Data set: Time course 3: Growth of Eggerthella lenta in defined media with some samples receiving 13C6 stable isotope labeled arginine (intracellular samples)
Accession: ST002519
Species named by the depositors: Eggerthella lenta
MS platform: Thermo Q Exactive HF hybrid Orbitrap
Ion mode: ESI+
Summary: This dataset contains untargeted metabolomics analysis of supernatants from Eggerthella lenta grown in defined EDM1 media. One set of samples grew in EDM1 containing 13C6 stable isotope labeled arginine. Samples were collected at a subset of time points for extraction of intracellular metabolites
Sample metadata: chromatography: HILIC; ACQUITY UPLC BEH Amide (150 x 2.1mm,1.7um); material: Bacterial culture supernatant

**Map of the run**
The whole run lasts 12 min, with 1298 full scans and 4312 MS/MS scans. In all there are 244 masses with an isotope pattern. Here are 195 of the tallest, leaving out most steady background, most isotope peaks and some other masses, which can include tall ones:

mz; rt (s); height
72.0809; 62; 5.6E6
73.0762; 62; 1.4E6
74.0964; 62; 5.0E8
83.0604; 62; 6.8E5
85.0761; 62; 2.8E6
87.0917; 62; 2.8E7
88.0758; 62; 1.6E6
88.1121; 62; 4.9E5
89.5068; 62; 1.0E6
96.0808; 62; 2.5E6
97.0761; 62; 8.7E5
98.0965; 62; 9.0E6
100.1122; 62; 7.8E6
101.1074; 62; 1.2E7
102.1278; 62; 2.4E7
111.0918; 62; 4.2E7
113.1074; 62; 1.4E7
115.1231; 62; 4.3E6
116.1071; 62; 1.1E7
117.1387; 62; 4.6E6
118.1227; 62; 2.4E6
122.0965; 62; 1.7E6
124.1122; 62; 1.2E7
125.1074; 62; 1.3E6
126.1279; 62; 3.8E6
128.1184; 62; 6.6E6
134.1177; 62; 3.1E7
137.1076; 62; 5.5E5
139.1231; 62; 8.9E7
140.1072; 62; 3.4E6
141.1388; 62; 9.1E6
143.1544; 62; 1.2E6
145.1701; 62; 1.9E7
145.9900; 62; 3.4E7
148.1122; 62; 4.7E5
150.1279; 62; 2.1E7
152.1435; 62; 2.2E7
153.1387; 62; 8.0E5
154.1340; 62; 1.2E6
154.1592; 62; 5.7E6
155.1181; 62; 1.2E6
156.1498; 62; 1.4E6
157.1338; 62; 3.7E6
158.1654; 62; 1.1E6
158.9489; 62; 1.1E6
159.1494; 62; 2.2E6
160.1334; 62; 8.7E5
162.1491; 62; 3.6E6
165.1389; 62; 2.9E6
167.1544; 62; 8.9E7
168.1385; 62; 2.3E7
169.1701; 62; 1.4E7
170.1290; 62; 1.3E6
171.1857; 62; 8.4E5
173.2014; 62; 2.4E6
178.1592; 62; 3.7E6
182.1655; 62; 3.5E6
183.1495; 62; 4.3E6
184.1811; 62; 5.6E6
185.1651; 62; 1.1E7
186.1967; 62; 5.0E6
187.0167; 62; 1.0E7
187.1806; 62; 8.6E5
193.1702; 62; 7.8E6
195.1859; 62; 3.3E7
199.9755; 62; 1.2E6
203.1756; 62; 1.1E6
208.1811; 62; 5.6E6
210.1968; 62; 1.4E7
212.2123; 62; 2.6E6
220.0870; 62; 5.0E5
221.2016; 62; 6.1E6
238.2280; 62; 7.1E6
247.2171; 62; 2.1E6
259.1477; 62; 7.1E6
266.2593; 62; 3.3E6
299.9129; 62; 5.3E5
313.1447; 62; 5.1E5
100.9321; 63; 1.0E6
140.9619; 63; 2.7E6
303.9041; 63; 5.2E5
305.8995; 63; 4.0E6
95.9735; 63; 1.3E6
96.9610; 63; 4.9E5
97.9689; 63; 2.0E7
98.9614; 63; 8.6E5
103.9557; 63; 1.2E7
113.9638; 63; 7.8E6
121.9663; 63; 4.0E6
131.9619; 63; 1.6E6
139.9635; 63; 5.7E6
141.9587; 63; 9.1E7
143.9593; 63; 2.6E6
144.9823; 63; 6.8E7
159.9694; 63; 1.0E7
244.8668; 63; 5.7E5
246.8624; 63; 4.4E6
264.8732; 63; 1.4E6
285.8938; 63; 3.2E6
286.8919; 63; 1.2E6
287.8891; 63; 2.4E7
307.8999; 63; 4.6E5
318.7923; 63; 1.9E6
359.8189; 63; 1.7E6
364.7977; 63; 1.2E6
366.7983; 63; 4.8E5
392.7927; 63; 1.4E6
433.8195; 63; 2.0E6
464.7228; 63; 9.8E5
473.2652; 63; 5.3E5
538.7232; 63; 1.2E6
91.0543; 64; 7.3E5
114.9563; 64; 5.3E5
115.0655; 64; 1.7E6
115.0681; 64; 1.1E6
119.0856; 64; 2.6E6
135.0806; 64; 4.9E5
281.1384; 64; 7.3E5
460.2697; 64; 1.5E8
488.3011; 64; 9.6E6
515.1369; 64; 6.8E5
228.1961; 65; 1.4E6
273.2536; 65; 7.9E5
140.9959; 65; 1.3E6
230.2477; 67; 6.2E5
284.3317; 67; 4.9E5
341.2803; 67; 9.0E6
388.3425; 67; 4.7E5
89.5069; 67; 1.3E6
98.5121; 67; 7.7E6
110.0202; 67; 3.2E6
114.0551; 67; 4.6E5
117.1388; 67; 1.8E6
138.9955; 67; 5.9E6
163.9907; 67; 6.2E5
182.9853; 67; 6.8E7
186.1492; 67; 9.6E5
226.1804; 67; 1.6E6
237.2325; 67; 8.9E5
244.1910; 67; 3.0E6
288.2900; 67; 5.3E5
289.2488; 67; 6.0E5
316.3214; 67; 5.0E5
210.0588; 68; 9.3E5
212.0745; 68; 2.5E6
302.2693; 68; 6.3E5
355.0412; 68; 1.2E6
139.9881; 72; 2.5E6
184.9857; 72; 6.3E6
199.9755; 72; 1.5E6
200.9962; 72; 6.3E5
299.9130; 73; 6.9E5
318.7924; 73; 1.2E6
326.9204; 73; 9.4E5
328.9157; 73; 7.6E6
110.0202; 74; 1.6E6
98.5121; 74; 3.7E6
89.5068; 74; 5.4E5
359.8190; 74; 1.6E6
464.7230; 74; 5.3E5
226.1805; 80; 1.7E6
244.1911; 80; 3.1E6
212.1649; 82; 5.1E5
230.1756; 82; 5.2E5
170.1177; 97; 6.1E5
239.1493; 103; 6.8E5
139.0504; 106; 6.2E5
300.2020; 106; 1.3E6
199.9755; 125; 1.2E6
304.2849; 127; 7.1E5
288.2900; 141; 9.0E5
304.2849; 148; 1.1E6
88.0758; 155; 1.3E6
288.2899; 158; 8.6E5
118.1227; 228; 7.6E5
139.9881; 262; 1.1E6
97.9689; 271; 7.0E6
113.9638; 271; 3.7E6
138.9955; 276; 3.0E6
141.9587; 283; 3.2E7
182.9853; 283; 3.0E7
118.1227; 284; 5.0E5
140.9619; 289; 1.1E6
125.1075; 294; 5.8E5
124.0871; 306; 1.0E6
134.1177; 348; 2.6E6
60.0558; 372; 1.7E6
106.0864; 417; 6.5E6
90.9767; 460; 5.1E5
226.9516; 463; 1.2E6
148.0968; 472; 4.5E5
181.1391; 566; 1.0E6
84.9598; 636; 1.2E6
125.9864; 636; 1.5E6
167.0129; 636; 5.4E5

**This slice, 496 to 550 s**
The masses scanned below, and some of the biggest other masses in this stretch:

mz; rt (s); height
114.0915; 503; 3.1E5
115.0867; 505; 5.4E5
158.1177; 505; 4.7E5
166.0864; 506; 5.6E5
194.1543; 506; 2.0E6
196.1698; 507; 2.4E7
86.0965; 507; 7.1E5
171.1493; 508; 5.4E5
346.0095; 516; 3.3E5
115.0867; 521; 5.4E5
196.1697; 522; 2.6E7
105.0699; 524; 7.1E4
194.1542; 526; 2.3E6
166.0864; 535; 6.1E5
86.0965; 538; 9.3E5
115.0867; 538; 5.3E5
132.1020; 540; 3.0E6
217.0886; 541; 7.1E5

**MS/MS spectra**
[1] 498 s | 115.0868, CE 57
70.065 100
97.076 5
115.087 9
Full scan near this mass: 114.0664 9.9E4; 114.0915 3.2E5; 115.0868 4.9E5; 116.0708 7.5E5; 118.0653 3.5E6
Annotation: The ion is C5H11N2O+. Likely class: Carboxylic acids and derivatives.
Possible structures (probability): 0.34 3-aminopiperidin-2-one, NC1CCCNC1=O as [M+H]+; 0.28 Ornithine, NCCCC(N)C(=O)O as [M+H-H2O]+; 0.07 prolinamide, NC(=O)C1CCCN1 as [M+H]+; 0.31 not listed
Annotated peaks: 70.065 C4H8N+ (loss of CH3NO); 97.076 C5H9N2+ (loss of H2O); 115.087 precursor

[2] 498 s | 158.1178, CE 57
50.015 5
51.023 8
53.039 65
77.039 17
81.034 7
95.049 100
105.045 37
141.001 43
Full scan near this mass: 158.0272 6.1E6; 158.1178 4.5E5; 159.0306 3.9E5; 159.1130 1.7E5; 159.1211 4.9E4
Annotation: The ion is C8H16NO2+.
Annotated peaks: 51.023 C4H3+; 53.039 C4H5+ (loss of C4H11NO2); 77.039 C6H5+; 81.034 C5H5O+; 95.049 C6H7O+

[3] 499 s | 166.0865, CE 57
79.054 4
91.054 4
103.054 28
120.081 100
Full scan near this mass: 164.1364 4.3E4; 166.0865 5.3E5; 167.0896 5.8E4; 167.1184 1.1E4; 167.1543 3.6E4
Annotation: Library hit: Phenylalanine; C9H11NO2; [M+H]+; NC(Cc1ccccc1)C(=O)O. Compound class: Organic acids and derivatives > Carboxylic acids and derivatives.
Annotated peaks: 79.054 C6H7+ from *c1ccccc1; 91.054 C7H7+ benzyl/tropylium; 103.054 C8H7+ (loss of CH5NO2); 120.081 C8H10N+ phenylalanine immonium

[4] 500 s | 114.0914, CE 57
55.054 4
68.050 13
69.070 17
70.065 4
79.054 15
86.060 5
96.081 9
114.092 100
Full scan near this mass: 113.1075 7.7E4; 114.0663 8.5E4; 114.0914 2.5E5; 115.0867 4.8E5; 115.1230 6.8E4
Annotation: The ion is C6H12NO+.
Annotated peaks: 55.054 C4H7+ (loss of C2H5NO); 68.050 C4H6N+ (loss of C2H6O); 69.070 C5H9+ (loss of CH3NO); 70.065 C4H8N+ (loss of C2H4O); 79.054 C6H7+ (loss of H2O + NH3); 86.060 C4H8NO+ (loss of C2H4); 96.081 C6H10N+ (loss of H2O); 114.092 precursor

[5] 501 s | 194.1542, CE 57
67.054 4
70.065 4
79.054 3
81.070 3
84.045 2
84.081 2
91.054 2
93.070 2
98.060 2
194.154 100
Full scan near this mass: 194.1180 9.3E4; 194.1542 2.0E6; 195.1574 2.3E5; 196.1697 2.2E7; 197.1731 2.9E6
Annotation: Likely formula C12H19NO ([M+H]+, ion C12H20NO+).
Possible structures for C12H19NO [M+H]+ (probability): 0.15 1-azatricyclo[7.3.1.05,13]tridecan-2-one, O=C1CCC2CCCC3CCCN1C32; 0.06 4-methyl-9-azatricyclo[7.3.0.03,5]dodecan-8-one, CC1C2CCC(=O)N3CCCC3CC12; 0.05 C=CCC1CCCC(=O)N2CCCC12; 0.74 not listed
Annotated peaks: 67.054 C5H7+ (loss of C7H13NO); 70.065 C4H8N+ (loss of C8H12O); 79.054 C6H7+ (loss of C6H13NO); 81.070 C6H9+ (loss of C6H11NO); 84.045 C4H6NO+ (loss of C8H14); 84.081 C5H10N+ (loss of C7H10O); 91.054 C7H7+ (loss of C5H13NO); 93.070 C7H9+ (loss of C5H11NO); 98.060 C5H8NO+ (loss of C7H12); 194.154 precursor

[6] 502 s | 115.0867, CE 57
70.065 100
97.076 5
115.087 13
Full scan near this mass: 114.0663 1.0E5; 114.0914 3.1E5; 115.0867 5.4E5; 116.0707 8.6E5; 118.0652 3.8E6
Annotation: Likely formula C5H10N2O ([M+H]+, ion C5H11N2O+). Likely class: Carboxylic acids and derivatives.
Possible structures (probability): 0.28 3-aminopiperidin-2-one, NC1CCCNC1=O as [M+H]+; 0.18 Ornithine, NCCCC(N)C(=O)O as [M+H-H2O]+; 0.54 not listed
Annotated peaks: 70.065 C4H8N+ (loss of CH3NO); 97.076 C5H9N2+ (loss of H2O); 115.087 precursor

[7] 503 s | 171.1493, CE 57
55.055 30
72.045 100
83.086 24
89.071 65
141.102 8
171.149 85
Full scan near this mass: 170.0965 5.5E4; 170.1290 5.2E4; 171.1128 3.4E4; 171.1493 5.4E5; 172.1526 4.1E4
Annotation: Likely formula C9H18N2O ([M+H]+, ion C9H19N2O+).
Possible structures for C9H18N2O [M+H]+ (probability): 0.28 3-Cyclohexyl-1,1-dimethylurea, CN(C)C(=O)NC1CCCCC1; 0.72 not listed
Annotated peaks: 55.055 C4H7+ (loss of C5H12N2O); 72.045 C3H6NO+ (loss of C6H13N); 83.086 C6H11+ (loss of C3H8N2O); 89.071 C3H9N2O+ (loss of C6H10); 141.102 C7H13N2O+ (loss of C2H6); 171.149 precursor

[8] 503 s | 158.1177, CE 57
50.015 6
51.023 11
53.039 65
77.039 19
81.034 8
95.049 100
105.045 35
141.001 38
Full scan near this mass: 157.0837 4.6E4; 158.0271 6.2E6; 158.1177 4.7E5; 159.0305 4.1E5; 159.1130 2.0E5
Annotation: The ion is C8H16NO2+.
Annotated peaks: 51.023 C4H3+; 53.039 C4H5+ (loss of C4H11NO2); 77.039 C6H5+; 81.034 C5H5O+; 95.049 C6H7O+

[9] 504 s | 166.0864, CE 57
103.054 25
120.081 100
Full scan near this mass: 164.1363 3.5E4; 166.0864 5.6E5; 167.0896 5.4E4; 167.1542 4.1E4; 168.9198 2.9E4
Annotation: C9H11NO2, seen as [M+H]+. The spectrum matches Phenylalanine, c1ccccc1CC(N)C(=O)O (MSI level 2). Belongs to Organic acids and derivatives > Carboxylic acids and derivatives.
Annotated peaks: 103.054 C8H7+ (loss of CH5NO2); 120.081 C8H10N+ (loss of CH2O2)

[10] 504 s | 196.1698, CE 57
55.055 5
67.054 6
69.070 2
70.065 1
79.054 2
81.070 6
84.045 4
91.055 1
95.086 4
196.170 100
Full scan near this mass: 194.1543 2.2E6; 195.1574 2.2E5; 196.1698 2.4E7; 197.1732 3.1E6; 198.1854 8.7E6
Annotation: Likely formula C12H21NO ([M+H]+, ion C12H22NO+).
Possible structures for C12H21NO [M+H]+ (probability): 0.16 5-[(E)-oct-1-enyl]pyrrolidin-2-one, CCCCCCC=CC1CCC(=O)N1; 0.84 not listed
Annotated peaks: 55.055 C4H7+ (loss of C8H15NO); 67.054 C5H7+ (loss of C7H15NO); 69.070 C5H9+ (loss of C7H13NO); 70.065 C4H8N+ (loss of C8H14O); 79.054 C6H7+ (loss of C6H15NO); 81.070 C6H9+ (loss of C6H13NO); 84.045 C4H6NO+ (loss of C8H16); 91.055 C7H7+; 95.086 C7H11+ (loss of C5H11NO); 196.170 precursor

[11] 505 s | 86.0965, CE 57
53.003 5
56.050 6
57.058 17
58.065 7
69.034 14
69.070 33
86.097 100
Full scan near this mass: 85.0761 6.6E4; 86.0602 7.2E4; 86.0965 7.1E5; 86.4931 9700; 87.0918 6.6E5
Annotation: The ion is C5H12N+. Possibly formed in the source.
Annotated peaks: 56.050 C3H6N+ (loss of C2H6); 58.065 C3H8N+ (loss of C2H4); 69.070 C5H9+ (loss of NH3); 86.097 precursor

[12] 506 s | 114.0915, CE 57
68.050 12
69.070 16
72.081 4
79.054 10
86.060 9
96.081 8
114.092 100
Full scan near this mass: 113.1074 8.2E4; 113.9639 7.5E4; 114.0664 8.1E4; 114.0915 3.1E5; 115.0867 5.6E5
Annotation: Likely formula C6H11NO ([M+H]+, ion C6H12NO+).
Possible structures for C6H11NO [M+H]+ (probability): 0.37 Caprolactam, OC1=NCCCCC1; 0.63 not listed
Annotated peaks: 68.050 C4H6N+ (loss of C2H6O); 69.070 C5H9+ (loss of CH3NO); 72.081 C4H10N+ (loss of C2H2O); 79.054 C6H7+ (loss of H2O + NH3); 86.060 C4H8NO+ (loss of C2H4); 96.081 C6H10N+ (loss of H2O); 114.092 precursor

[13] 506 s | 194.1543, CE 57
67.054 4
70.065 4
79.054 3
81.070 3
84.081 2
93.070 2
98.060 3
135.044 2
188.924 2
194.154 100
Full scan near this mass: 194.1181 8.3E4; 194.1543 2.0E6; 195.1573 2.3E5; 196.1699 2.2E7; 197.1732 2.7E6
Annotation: Likely formula C12H19NO ([M+H]+, ion C12H20NO+).
Possible structures for C12H19NO [M+H]+ (probability): 0.15 1-azatricyclo[7.3.1.05,13]tridecan-2-one, O=C1CCC2CCCC3CCCN1C32; 0.06 4-methyl-9-azatricyclo[7.3.0.03,5]dodecan-8-one, CC1C2CCC(=O)N3CCCC3CC12; 0.05 C=CCC1CCCC(=O)N2CCCC12; 0.74 not listed
Annotated peaks: 67.054 C5H7+ (loss of C7H13NO); 70.065 C4H8N+ (loss of C8H12O); 79.054 C6H7+ (loss of C6H13NO); 81.070 C6H9+ (loss of C6H11NO); 84.081 C5H10N+ (loss of C7H10O); 93.070 C7H9+ (loss of C5H11NO); 98.060 C5H8NO+ (loss of C7H12); 194.154 precursor

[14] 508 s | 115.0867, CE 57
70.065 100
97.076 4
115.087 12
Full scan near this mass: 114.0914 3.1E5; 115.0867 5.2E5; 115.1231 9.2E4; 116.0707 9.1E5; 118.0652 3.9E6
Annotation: The ion is C5H11N2O+. Likely class: Carboxylic acids and derivatives.
Possible structures (probability): 0.34 3-aminopiperidin-2-one, NC1CCCNC1=O as [M+H]+; 0.28 Ornithine, NCCCC(N)C(=O)O as [M+H-H2O]+; 0.07 prolinamide, NC(=O)C1CCCN1 as [M+H]+; 0.31 not listed
Annotated peaks: 70.065 C4H8N+ (loss of CH3NO); 97.076 C5H9N2+ (loss of H2O); 115.087 precursor

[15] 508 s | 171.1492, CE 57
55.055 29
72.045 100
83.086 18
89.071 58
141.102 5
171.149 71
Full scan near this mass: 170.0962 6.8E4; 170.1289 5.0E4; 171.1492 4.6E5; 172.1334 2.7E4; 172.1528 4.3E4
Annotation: Likely formula C9H18N2O ([M+H]+, ion C9H19N2O+).
Possible structures for C9H18N2O [M+H]+ (probability): 0.28 3-Cyclohexyl-1,1-dimethylurea, CN(C)C(=O)NC1CCCCC1; 0.72 not listed
Annotated peaks: 55.055 C4H7+ (loss of C5H12N2O); 72.045 C3H6NO+ (loss of C6H13N); 83.086 C6H11+ (loss of C3H8N2O); 89.071 C3H9N2O+ (loss of C6H10); 141.102 C7H13N2O+ (loss of C2H6); 171.149 precursor

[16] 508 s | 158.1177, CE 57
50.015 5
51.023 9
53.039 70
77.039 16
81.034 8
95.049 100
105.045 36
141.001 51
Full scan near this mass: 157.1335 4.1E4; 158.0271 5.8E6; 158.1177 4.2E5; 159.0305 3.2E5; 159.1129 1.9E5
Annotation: The ion is C8H16NO2+.
Annotated peaks: 51.023 C4H3+; 53.039 C4H5+ (loss of C4H11NO2); 77.039 C6H5+; 81.034 C5H5O+; 95.049 C6H7O+

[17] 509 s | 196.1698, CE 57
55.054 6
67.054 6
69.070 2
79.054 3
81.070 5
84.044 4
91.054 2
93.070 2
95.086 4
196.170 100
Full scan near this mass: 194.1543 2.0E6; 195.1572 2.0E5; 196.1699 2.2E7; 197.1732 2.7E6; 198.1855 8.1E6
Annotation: Likely formula C12H21NO ([M+H]+, ion C12H22NO+).
Possible structures for C12H21NO [M+H]+ (probability): 0.16 5-[(E)-oct-1-enyl]pyrrolidin-2-one, CCCCCCC=CC1CCC(=O)N1; 0.84 not listed
Annotated peaks: 55.054 C4H7+ (loss of C8H15NO); 67.054 C5H7+ (loss of C7H15NO); 69.070 C5H9+ (loss of C7H13NO); 79.054 C6H7+ (loss of C6H15NO); 81.070 C6H9+ (loss of C6H13NO); 84.044 C4H6NO+ (loss of C8H16); 91.054 C7H7+; 93.070 C7H9+ (loss of C5H13NO); 95.086 C7H11+ (loss of C5H11NO); 196.170 precursor

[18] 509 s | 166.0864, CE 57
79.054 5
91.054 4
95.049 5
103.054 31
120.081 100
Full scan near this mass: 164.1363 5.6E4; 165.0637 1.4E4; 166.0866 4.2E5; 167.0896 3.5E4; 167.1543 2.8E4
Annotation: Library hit: Phenylalanine; C9H11NO2; [M+H]+; NC(Cc1ccccc1)C(=O)O. Belongs to Carboxylic acids and derivatives.
Annotated peaks: 79.054 C6H7+ from *c1ccccc1; 91.054 C7H7+ benzyl/tropylium; 95.049 C6H7O+ (loss of C3H5NO); 103.054 C8H7+ (loss of CH5NO2); 120.081 C8H10N+ phenylalanine immonium

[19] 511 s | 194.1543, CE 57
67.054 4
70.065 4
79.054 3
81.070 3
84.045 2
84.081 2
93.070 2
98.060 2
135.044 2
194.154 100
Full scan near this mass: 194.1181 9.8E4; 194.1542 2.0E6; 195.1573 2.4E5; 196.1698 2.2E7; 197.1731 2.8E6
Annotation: Likely formula C12H19NO ([M+H]+, ion C12H20NO+).
Possible structures for C12H19NO [M+H]+ (probability): 0.15 1-azatricyclo[7.3.1.05,13]tridecan-2-one, O=C1CCC2CCCC3CCCN1C32; 0.06 4-methyl-9-azatricyclo[7.3.0.03,5]dodecan-8-one, CC1C2CCC(=O)N3CCCC3CC12; 0.05 C=CCC1CCCC(=O)N2CCCC12; 0.74 not listed
Annotated peaks: 67.054 C5H7+ (loss of C7H13NO); 70.065 C4H8N+ (loss of C8H12O); 79.054 C6H7+ (loss of C6H13NO); 81.070 C6H9+ (loss of C6H11NO); 84.045 C4H6NO+ (loss of C8H14); 84.081 C5H10N+ (loss of C7H10O); 93.070 C7H9+ (loss of C5H11NO); 98.060 C5H8NO+ (loss of C7H12); 194.154 precursor

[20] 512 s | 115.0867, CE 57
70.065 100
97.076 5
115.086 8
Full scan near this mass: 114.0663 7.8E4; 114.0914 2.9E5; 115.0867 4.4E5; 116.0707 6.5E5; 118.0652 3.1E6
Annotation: The ion is C5H11N2O+. Likely class: Carboxylic acids and derivatives.
Possible structures (probability): 0.15 3-aminopiperidin-2-one, NC1CCCNC1=O as [M+H]+; 0.15 Ornithine, NCCCC(N)C(=O)O as [M+H-H2O]+; 0.04 prolinamide, NC(=O)C1CCCN1 as [M+H]+; 0.66 not listed
Annotated peaks: 70.065 C4H8N+ (loss of CH3NO); 97.076 C5H9N2+ (loss of H2O); 115.086 precursor

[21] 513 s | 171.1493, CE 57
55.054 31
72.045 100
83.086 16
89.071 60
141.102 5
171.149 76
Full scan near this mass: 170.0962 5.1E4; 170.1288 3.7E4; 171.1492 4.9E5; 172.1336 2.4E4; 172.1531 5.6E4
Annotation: Likely formula C9H18N2O ([M+H]+, ion C9H19N2O+).
Possible structures for C9H18N2O [M+H]+ (probability): 0.28 3-Cyclohexyl-1,1-dimethylurea, CN(C)C(=O)NC1CCCCC1; 0.72 not listed
Annotated peaks: 55.054 C4H7+ (loss of C5H12N2O); 72.045 C3H6NO+ (loss of C6H13N); 83.086 C6H11+ (loss of C3H8N2O); 89.071 C3H9N2O+ (loss of C6H10); 141.102 C7H13N2O+ (loss of C2H6); 171.149 precursor

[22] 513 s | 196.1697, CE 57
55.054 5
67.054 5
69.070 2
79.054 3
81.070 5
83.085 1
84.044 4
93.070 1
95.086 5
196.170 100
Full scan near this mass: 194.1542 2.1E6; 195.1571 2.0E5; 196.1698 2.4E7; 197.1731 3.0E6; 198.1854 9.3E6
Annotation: Likely formula C12H21NO ([M+H]+, ion C12H22NO+).
Possible structures for C12H21NO [M+H]+ (probability): 0.16 5-[(E)-oct-1-enyl]pyrrolidin-2-one, CCCCCCC=CC1CCC(=O)N1; 0.84 not listed
Annotated peaks: 55.054 C4H7+ (loss of C8H15NO); 67.054 C5H7+ (loss of C7H15NO); 69.070 C5H9+ (loss of C7H13NO); 79.054 C6H7+ (loss of C6H15NO); 81.070 C6H9+ (loss of C6H13NO); 83.085 C6H11+ (loss of C6H11NO); 84.044 C4H6NO+ (loss of C8H16); 93.070 C7H9+ (loss of C5H13NO); 95.086 C7H11+ (loss of C5H11NO); 196.170 precursor

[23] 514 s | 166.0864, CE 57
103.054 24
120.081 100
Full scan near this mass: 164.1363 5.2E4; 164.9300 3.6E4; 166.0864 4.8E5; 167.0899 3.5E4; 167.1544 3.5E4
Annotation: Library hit: Phenylalanine; C9H11NO2; [M+H]+; NC(Cc1ccccc1)C(=O)O. (Organic acids and derivatives > Carboxylic acids and derivatives).
Annotated peaks: 103.054 C8H7+ (loss of CH5NO2); 120.081 C8H10N+ (loss of CH2O2)

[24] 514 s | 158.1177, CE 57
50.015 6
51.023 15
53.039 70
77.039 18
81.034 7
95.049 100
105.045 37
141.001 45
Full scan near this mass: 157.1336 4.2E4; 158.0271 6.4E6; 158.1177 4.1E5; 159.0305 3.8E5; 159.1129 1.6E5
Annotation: The ion is C8H16NO2+.
Annotated peaks: 51.023 C4H3+; 53.039 C4H5+ (loss of C4H11NO2); 77.039 C6H5+; 81.034 C5H5O+; 95.049 C6H7O+

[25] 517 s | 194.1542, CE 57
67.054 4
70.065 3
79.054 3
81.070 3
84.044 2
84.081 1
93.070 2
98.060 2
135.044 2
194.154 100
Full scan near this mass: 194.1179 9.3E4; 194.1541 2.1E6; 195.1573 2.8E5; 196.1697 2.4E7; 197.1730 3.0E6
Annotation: Likely formula C12H19NO ([M+H]+, ion C12H20NO+).
Possible structures for C12H19NO [M+H]+ (probability): 0.15 1-azatricyclo[7.3.1.05,13]tridecan-2-one, O=C1CCC2CCCC3CCCN1C32; 0.06 4-methyl-9-azatricyclo[7.3.0.03,5]dodecan-8-one, CC1C2CCC(=O)N3CCCC3CC12; 0.05 C=CCC1CCCC(=O)N2CCCC12; 0.74 not listed
Annotated peaks: 67.054 C5H7+ (loss of C7H13NO); 70.065 C4H8N+ (loss of C8H12O); 79.054 C6H7+ (loss of C6H13NO); 81.070 C6H9+ (loss of C6H11NO); 84.044 C4H6NO+ (loss of C8H14); 84.081 C5H10N+ (loss of C7H10O); 93.070 C7H9+ (loss of C5H11NO); 98.060 C5H8NO+ (loss of C7H12); 194.154 precursor

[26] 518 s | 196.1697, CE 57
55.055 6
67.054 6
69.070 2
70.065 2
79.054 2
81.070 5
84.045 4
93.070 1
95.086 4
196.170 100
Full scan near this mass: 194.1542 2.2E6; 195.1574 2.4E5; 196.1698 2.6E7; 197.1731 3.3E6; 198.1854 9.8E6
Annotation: The ion is C12H22NO+.
Annotated peaks: 55.055 C4H7+ (loss of C8H15NO); 67.054 C5H7+ (loss of C7H15NO); 69.070 C5H9+ (loss of C7H13NO); 70.065 C4H8N+ (loss of C8H14O); 79.054 C6H7+ (loss of C6H15NO); 81.070 C6H9+ (loss of C6H13NO); 84.045 C4H6NO+ (loss of C8H16); 93.070 C7H9+ (loss of C5H13NO); 95.086 C7H11+ (loss of C5H11NO); 196.170 precursor

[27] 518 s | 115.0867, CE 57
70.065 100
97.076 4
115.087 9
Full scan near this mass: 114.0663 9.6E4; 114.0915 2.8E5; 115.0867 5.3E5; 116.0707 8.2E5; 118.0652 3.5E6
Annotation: The ion is C5H11N2O+. Likely class: Carboxylic acids and derivatives.
Possible structures (probability): 0.34 3-aminopiperidin-2-one, NC1CCCNC1=O as [M+H]+; 0.28 Ornithine, NCCCC(N)C(=O)O as [M+H-H2O]+; 0.07 prolinamide, NC(=O)C1CCCN1 as [M+H]+; 0.31 not listed
Annotated peaks: 70.065 C4H8N+ (loss of CH3NO); 97.076 C5H9N2+ (loss of H2O); 115.087 precursor

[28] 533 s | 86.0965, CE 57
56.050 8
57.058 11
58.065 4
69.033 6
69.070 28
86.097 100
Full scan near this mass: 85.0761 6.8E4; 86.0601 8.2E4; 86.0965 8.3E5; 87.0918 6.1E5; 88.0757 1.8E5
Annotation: The ion is C5H12N+.
Annotated peaks: 56.050 C3H6N+ (loss of C2H6); 58.065 C3H8N+ (loss of C2H4); 69.070 C5H9+ (loss of NH3); 86.097 precursor

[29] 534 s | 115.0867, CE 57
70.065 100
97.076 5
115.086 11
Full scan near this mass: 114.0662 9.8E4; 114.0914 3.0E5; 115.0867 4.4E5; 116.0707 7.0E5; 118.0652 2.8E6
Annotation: Likely formula C5H10N2O ([M+H]+, ion C5H11N2O+). Likely class: Carboxylic acids and derivatives.
Possible structures (probability): 0.33 3-aminopiperidin-2-one, NC1CCCNC1=O as [M+H]+; 0.16 Ornithine, NCCCC(N)C(=O)O as [M+H-H2O]+; 0.51 not listed
Annotated peaks: 70.065 C4H8N+ (loss of CH3NO); 97.076 C5H9N2+ (loss of H2O); 115.086 precursor

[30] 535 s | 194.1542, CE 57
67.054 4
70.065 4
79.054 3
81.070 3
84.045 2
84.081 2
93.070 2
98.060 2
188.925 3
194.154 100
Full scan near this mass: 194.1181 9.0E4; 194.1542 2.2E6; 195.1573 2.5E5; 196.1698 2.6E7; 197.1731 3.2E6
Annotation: Likely formula C12H19NO ([M+H]+, ion C12H20NO+).
Possible structures for C12H19NO [M+H]+ (probability): 0.15 1-azatricyclo[7.3.1.05,13]tridecan-2-one, O=C1CCC2CCCC3CCCN1C32; 0.06 4-methyl-9-azatricyclo[7.3.0.03,5]dodecan-8-one, CC1C2CCC(=O)N3CCCC3CC12; 0.05 C=CCC1CCCC(=O)N2CCCC12; 0.74 not listed
Annotated peaks: 67.054 C5H7+ (loss of C7H13NO); 70.065 C4H8N+ (loss of C8H12O); 79.054 C6H7+ (loss of C6H13NO); 81.070 C6H9+ (loss of C6H11NO); 84.045 C4H6NO+ (loss of C8H14); 84.081 C5H10N+ (loss of C7H10O); 93.070 C7H9+ (loss of C5H11NO); 98.060 C5H8NO+ (loss of C7H12); 194.154 precursor

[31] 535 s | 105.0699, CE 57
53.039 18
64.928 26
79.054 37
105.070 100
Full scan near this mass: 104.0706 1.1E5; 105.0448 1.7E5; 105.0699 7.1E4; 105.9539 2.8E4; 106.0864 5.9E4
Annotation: The ion is C8H9+.
Possible structures for C8H8 [M+H]+ (probability): 0.14 tricyclo[3.3.0.02,4]octa-1(5),6-diene, C1=CC2=C(C1)C1CC21; 0.08 tricyclo[4.2.0.02,5]octa-1,3-diene, C1=CC2C1=C1CCC12; 0.06 tricyclo[3.3.0.02,6]octa-1,3-diene, C1=CC2C3=C1C2CC3; 0.72 not listed
Annotated peaks: 53.039 C4H5+ (loss of C4H4); 79.054 C6H7+ (loss of C2H2); 105.070 precursor

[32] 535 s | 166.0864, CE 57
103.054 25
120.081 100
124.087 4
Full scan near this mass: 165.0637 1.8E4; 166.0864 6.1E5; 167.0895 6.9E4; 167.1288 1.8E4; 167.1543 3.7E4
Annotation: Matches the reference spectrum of Phenylalanine. Formula C9H11NO2, ion [M+H]+, structure NC(Cc1ccccc1)C(=O)O. Belongs to Organic acids and derivatives / Carboxylic acids and derivatives.
Annotated peaks: 103.054 C8H7+ (loss of CH5NO2); 120.081 C8H10N+ (loss of CH2O2)

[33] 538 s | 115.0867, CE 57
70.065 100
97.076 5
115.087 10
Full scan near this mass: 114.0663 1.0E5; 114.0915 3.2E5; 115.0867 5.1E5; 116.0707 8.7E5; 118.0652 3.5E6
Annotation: The ion is C5H11N2O+. Likely class: Carboxylic acids and derivatives.
Possible structures (probability): 0.34 3-aminopiperidin-2-one, NC1CCCNC1=O as [M+H]+; 0.28 Ornithine, NCCCC(N)C(=O)O as [M+H-H2O]+; 0.07 prolinamide, NC(=O)C1CCCN1 as [M+H]+; 0.31 not listed
Annotated peaks: 70.065 C4H8N+ (loss of CH3NO); 97.076 C5H9N2+ (loss of H2O); 115.087 precursor

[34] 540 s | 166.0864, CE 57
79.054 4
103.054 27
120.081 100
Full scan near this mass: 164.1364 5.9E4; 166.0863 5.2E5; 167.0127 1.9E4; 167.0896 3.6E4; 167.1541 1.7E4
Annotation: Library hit: Phenylalanine; C9H11NO2; [M+H]+; NC(Cc1ccccc1)C(=O)O. Compound class: Organic acids and derivatives > Carboxylic acids and derivatives.
Annotated peaks: 79.054 C6H7+ from *c1ccccc1; 103.054 C8H7+ (loss of CH5NO2); 120.081 C8H10N+ phenylalanine immonium

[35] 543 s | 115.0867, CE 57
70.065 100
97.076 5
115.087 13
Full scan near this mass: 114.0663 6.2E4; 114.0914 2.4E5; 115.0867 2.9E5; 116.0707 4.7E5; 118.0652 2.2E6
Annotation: The ion is C5H11N2O+. Likely class: Carboxylic acids and derivatives.
Possible structures (probability): 0.38 3-aminopiperidin-2-one, NC1CCCNC1=O as [M+H]+; 0.25 Ornithine, NCCCC(N)C(=O)O as [M+H-H2O]+; 0.37 not listed
Annotated peaks: 70.065 C4H8N+ (loss of CH3NO); 97.076 C5H9N2+ (loss of H2O); 115.087 precursor

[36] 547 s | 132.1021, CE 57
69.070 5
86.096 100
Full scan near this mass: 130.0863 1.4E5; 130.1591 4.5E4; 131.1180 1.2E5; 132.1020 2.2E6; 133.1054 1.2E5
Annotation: [M+H]+ of C6H13NO2; a weak lead is Leucine, CC(C)CC(N)C(=O)O or something close to it. Likely class: Carboxylic acids and derivatives.
Annotated peaks: 69.070 C5H9+ (loss of CH5NO2); 86.096 C5H12N+ (loss of CH2O2)

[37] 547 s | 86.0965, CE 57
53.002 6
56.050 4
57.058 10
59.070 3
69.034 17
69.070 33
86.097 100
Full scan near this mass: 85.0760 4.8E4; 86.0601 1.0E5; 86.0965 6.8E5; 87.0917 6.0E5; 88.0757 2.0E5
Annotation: The ion is C5H12N+. Possibly formed in the source.
Annotated peaks: 56.050 C3H6N+ (loss of C2H6); 69.070 C5H9+ (loss of NH3); 86.097 precursor

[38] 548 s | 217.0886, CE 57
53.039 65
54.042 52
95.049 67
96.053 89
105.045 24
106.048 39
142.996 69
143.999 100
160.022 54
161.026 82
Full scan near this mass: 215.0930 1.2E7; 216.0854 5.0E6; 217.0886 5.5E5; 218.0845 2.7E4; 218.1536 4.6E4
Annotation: Probably not a sample metabolite as such: magnesium adduct ion, MgC4H16N3O4Na+.

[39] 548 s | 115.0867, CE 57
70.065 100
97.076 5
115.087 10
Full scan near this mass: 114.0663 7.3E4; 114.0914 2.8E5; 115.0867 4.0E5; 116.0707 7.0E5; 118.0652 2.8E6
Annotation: The ion is C5H11N2O+. Likely class: Carboxylic acids and derivatives.
Possible structures (probability): 0.34 3-aminopiperidin-2-one, NC1CCCNC1=O as [M+H]+; 0.28 Ornithine, NCCCC(N)C(=O)O as [M+H-H2O]+; 0.07 prolinamide, NC(=O)C1CCCN1 as [M+H]+; 0.31 not listed
Annotated peaks: 70.065 C4H8N+ (loss of CH3NO); 97.076 C5H9N2+ (loss of H2O); 115.087 precursor

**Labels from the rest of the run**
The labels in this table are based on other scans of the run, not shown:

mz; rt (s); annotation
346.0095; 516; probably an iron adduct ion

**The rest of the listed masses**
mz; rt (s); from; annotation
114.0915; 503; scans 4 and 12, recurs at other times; probably C6H11NO [M+H]+ (perhaps background, or a peak's tail)
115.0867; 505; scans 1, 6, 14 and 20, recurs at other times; probably C5H10N2O [M+H]+ (perhaps background, or a peak's tail)
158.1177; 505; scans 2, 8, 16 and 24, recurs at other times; C8H16NO2+ (perhaps background, or a peak's tail)
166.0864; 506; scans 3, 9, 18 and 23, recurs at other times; putatively Phenylalanine, C9H11NO2 [M+H]+ (perhaps background, or a peak's tail)
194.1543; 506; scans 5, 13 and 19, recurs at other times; probably C12H19NO [M+H]+ (perhaps background, or a peak's tail)
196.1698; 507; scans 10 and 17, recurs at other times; probably C12H21NO [M+H]+ (perhaps background, or a peak's tail)
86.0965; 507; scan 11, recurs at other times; C5H12N+ (perhaps background, or a peak's tail)
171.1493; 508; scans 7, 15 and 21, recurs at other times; probably C9H18N2O [M+H]+ (perhaps background, or a peak's tail)
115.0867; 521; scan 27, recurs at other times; C5H11N2O+ (perhaps background, or a peak's tail)
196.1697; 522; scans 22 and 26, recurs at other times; probably C12H21NO [M+H]+ (perhaps background, or a peak's tail)
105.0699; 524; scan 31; C8H9+
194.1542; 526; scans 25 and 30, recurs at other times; probably C12H19NO [M+H]+ (perhaps background, or a peak's tail)
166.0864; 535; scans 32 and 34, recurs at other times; putatively Phenylalanine, C9H11NO2 [M+H]+ (perhaps background, or a peak's tail)
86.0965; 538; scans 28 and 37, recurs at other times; C5H12N+ (perhaps background, or a peak's tail)
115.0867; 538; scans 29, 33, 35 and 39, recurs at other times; probably C5H10N2O [M+H]+ (perhaps background, or a peak's tail)
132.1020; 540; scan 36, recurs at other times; tentatively Leucine or an isomer, C6H13NO2 [M+H]+ (perhaps background, or a peak's tail)
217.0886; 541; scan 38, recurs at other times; probably a magnesium adduct ion (perhaps background, or a peak's tail)